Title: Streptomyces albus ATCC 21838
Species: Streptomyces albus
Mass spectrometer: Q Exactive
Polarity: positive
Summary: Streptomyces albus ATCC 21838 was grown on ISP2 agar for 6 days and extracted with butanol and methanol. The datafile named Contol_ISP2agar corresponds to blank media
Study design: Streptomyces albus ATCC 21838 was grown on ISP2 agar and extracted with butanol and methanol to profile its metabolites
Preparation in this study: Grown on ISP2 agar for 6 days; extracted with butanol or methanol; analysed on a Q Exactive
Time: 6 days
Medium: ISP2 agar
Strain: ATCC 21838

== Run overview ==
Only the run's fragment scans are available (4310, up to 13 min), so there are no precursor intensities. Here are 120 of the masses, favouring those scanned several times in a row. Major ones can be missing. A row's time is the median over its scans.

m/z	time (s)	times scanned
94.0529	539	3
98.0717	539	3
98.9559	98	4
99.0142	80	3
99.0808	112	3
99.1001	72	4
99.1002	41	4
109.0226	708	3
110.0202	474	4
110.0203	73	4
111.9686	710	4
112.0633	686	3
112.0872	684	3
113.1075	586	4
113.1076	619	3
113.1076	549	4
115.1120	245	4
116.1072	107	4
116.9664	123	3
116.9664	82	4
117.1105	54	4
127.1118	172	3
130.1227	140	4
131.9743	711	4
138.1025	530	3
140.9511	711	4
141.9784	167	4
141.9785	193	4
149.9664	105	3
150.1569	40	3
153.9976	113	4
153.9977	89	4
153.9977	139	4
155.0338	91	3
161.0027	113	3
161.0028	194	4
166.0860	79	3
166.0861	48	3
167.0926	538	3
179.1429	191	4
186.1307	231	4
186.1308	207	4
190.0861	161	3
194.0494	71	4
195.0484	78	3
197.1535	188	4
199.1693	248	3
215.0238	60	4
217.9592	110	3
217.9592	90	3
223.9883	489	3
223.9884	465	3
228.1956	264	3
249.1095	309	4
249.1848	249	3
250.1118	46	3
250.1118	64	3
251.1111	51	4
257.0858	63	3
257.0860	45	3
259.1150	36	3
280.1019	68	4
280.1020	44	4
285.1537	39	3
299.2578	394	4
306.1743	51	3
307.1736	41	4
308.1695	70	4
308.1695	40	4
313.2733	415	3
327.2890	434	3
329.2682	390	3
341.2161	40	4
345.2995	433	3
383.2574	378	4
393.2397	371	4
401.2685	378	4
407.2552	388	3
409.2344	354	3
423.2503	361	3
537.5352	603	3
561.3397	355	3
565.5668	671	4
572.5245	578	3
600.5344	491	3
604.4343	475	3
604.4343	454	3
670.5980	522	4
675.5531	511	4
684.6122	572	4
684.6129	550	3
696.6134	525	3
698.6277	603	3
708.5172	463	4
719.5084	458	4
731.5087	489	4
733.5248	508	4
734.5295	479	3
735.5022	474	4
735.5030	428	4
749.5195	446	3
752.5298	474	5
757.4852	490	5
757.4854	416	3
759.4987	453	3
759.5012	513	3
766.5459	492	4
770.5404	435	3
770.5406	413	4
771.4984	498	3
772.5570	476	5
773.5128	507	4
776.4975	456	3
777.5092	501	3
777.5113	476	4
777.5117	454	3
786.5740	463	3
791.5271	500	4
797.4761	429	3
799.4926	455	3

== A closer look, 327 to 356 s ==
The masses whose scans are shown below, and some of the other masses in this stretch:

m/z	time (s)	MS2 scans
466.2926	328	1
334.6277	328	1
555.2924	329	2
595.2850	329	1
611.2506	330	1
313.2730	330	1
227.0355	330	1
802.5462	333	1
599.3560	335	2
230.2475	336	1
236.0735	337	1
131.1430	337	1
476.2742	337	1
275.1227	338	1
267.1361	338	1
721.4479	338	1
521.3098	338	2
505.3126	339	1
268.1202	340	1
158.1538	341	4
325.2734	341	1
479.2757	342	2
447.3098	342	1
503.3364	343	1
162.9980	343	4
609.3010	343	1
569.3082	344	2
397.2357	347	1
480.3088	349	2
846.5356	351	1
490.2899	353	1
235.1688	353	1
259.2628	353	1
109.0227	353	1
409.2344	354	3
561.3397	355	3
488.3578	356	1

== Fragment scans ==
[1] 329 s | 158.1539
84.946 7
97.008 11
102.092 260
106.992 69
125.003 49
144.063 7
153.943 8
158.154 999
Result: Ion C9H20NO+, likely [M+H]+ of C9H19NO; structure open. (p = 0.81).
Annotated peaks: 102.092 C5H12NO+ (C4H8 lost); 158.154 C9H20NO+ precursor

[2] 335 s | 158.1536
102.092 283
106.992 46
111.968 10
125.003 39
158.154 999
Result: Ion C9H20NO+, likely [M+H]+ of C9H19NO; structure open. (p = 0.90).
Annotated peaks: 102.092 C5H12NO+ (C4H8 lost); 158.154 C9H20NO+ precursor

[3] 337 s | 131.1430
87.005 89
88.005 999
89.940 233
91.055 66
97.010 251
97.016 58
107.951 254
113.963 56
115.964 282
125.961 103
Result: Ion formula probably C8H19O+. Some main peaks are unassigned, so the spectrum may be mixed.

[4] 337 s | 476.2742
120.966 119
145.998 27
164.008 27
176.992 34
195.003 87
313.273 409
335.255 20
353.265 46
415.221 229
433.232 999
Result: Lipid LPE 16:0 (C21H44NO7P, [M+Na]+), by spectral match. Branching and the place of the chain on the backbone are not determined. Belongs to lysophosphatidylethanolamine.
Annotated peaks: 145.998 C2H6NNaO3P+; 164.008 C2H8NNaO4P+; 176.992 C3H7NaO5P+; 195.003 C3H9NaO6P+; 313.273 C19H37O3+; 335.255 C19H36NaO3+; 415.221 C19H37NaO6P+ (C2H7NO lost); 433.232 C19H39NaO7P+ (C2H5N lost)

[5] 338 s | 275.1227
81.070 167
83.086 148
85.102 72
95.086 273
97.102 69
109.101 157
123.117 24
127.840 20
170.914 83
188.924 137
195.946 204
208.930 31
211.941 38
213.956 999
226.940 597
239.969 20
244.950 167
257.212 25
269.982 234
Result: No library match. No confident formula. Low-mass fragments fit 109.101 C8H13+, 97.102 C7H13+, 95.086 C7H11+, 85.102 C6H13+, 83.086 C6H11+, 81.070 C6H9+.

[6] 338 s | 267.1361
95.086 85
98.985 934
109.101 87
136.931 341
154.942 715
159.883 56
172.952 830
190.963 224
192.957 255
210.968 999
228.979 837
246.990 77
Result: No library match. No confident formula. Low-mass fragments fit 109.101 C8H13+, 95.086 C7H11+.

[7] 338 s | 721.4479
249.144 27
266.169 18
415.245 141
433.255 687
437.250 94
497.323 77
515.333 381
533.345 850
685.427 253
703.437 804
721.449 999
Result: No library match. Candidate ion formulas, none certain: C35H65N2O13+ 0.70. If right, neutral C35H64N2O13, [M+H]+. If C35H65N2O13+: fragments: 703.437 C35H63N2O12+, 685.427 C35H61N2O11+, 533.345 C26H49N2O9+, 515.333 C26H47N2O8+, 497.323 C26H45N2O7+, 437.250 C19H37N2O9+, 433.255 C20H37N2O8+, 415.245 C20H35N2O7+. Mass differences fit H2O to 703.437, 2 H2O to 685.427.

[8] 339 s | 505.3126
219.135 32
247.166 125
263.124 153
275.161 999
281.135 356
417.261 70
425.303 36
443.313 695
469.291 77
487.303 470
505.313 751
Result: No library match. Candidate ion formulas, none certain: C24H45N2O9+ 0.59. If right, neutral C24H44N2O9, [M+H]+. If C24H45N2O9+: assigned product ions: 487.303 C24H43N2O8+, 469.291 C24H41N2O7+, 443.313 C23H43N2O6+, 417.261 C20H37N2O7+, 281.135 C10H21N2O7+, 275.161 C12H23N2O5+, 263.124 C10H19N2O6+, 247.166 C11H23N2O4+. Mass differences fit H2O to 487.303.

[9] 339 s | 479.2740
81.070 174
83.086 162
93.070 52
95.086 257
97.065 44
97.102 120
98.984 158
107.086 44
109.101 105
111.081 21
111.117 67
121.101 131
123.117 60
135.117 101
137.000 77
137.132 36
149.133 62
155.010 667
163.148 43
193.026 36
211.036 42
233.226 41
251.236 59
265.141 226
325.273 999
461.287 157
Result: Ion formula C23H44O8P+; adduct and structure open. (p = 0.91). Class: Glycerophospholipids.
Annotated peaks: 81.070 C6H9+; 83.086 C6H11+; 93.070 C7H9+; 95.086 C7H11+; 97.065 C6H9O+; 97.102 C7H13+; 98.984 H4O4P+; 107.086 C8H11+; 109.101 C8H13+; 111.117 C8H15+; 121.101 C9H13+; 123.117 C9H15+; 135.117 C10H15+; 137.000 C3H6O4P+; 149.133 C11H17+; 155.010 C3H8O5P+; 163.148 C12H19+; 233.226 C17H29+; 325.273 C20H37O3+

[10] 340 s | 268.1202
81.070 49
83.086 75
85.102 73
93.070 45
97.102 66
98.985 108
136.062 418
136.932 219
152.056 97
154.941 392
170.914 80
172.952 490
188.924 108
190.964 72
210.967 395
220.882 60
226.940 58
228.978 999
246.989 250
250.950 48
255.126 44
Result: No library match. No confident formula. Low-mass fragments fit 136.062 C5H6N5+, 97.102 C7H13+, 85.102 C6H13+, 83.086 C6H11+. Often a marker: 136.062 (protonated adenine); isomers are possible.

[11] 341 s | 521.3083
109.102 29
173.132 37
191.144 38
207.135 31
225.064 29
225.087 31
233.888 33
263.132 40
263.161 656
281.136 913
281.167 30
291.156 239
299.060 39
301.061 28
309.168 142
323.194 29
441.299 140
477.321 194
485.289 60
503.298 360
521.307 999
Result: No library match. No confident formula. Mass differences fit H2O to 503.298, CO2 to 477.321.

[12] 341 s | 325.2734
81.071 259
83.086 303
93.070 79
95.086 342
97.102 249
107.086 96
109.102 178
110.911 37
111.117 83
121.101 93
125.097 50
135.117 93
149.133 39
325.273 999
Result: Ion formula C20H37O3+; adduct and structure open. (p = 0.99). Class: Glycerolipids.
Annotated peaks: 81.071 C6H9+; 83.086 C6H11+; 93.070 C7H9+; 95.086 C7H11+; 97.102 C7H13+; 107.086 C8H11+; 109.102 C8H13+; 111.117 C8H15+; 121.101 C9H13+; 125.097 C8H13O+; 135.117 C10H15+; 149.133 C11H17+; 325.273 C20H37O3+ precursor

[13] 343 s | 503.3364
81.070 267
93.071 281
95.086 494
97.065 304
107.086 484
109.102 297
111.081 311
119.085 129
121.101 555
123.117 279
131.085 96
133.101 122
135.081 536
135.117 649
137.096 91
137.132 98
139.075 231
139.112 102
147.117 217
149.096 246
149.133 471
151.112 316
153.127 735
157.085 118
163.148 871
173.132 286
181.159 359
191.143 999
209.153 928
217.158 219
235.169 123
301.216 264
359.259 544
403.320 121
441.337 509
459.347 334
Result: Ion formula probably C30H47O6+. The call may need more than this one scan. (p = 0.58).
Annotated peaks: 81.070 C6H9+; 93.071 C7H9+; 95.086 C7H11+; 97.065 C6H9O+; 107.086 C8H11+; 109.102 C8H13+; 111.081 C7H11O+; 119.085 C9H11+; 121.101 C9H13+; 123.117 C9H15+; 131.085 C10H11+; 133.101 C10H13+; 135.081 C9H11O+; 135.117 C10H15+; 137.096 C9H13O+; 137.132 C10H17+; 139.075 C8H11O2+; 139.112 C9H15O+; 147.117 C11H15+; 149.096 C10H13O+; 149.133 C11H17+; 151.112 C10H15O+; 153.127 C10H17O+; 157.085 C8H13O3+; 163.148 C12H19+; 173.132 C13H17+; 181.159 C12H21O+; 191.143 C13H19O+; 209.153 C13H21O2+; 301.216 C20H29O2+; 359.259 C23H35O3+; 403.320 C26H43O3+; 441.337 C29H45O3+ (CH2O3 lost); 459.347 C29H47O4+ (CO2 lost)

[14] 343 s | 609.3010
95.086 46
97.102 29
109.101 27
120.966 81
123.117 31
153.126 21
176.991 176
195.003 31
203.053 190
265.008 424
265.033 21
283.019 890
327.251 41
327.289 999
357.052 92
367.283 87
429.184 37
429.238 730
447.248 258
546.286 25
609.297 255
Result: Ion C26H51NaO12P+, likely [M+Na]+ of C26H51O12P; structure open. (p = 0.98). Class: Glycerophospholipids.
Annotated peaks: 95.086 C7H11+; 203.053 C6H12NaO6+; 265.008 C6H11NaO8P+; 283.019 C6H13NaO9P+; 327.251 C17H36NaO4+; 327.289 C20H39O3+; 367.283 C20H40NaO4+; 429.238 C20H39NaO6P+; 447.248 C20H41NaO7P+; 609.297 C26H51NaO12P+ precursor

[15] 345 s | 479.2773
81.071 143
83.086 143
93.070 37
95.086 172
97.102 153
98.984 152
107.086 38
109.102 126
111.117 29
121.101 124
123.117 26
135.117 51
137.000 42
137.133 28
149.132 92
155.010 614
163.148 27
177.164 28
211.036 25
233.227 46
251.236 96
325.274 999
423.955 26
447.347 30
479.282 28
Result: Ion formula C23H44O8P+; adduct and structure open. (p = 0.91). Class: Glycerophospholipids.
Annotated peaks: 81.071 C6H9+; 83.086 C6H11+; 95.086 C7H11+; 97.102 C7H13+; 98.984 H4O4P+; 109.102 C8H13+; 121.101 C9H13+; 135.117 C10H15+; 137.000 C3H6O4P+; 149.132 C11H17+; 155.010 C3H8O5P+; 233.227 C17H29+; 325.274 C20H37O3+; 479.282 C23H44O8P+ precursor

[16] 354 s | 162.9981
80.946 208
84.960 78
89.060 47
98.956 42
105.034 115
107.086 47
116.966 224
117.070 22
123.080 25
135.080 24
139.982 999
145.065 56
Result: Likely inorganic or metal-containing ion. This scan alone may not settle the call. (p = 0.78)

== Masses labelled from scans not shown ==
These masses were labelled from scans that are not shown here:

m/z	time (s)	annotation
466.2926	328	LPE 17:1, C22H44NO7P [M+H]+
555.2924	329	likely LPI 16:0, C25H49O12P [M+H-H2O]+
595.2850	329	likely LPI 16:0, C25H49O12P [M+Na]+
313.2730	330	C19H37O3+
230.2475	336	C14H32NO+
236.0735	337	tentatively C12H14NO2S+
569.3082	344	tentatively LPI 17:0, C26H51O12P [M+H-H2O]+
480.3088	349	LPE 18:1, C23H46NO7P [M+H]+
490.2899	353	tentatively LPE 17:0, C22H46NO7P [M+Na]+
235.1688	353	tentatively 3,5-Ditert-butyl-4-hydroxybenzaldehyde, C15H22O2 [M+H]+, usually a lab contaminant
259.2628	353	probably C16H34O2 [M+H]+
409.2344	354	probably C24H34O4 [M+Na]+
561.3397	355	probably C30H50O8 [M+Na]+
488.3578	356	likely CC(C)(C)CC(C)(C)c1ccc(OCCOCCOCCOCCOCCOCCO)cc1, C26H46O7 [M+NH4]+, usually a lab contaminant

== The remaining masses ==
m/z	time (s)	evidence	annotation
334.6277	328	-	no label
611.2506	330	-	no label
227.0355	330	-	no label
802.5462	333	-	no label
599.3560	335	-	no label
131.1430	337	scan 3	tentatively C8H19O+ (the spectrum may be mixed)
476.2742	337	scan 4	putatively LPE 16:0, C21H44NO7P [M+Na]+
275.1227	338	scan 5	no label
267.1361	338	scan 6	no label
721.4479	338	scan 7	no label
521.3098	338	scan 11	no label
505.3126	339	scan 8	no label
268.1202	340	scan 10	no label
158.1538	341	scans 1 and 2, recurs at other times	probably C9H19NO [M+H]+ (perhaps background, or a peak's tail)
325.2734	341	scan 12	C20H37O3+
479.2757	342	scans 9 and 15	C23H44O8P+
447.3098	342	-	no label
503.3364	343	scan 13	tentatively C30H47O6+
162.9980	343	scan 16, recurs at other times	probably an inorganic or metal-containing ion (perhaps background, or a peak's tail)
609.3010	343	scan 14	probably C26H51O12P [M+Na]+
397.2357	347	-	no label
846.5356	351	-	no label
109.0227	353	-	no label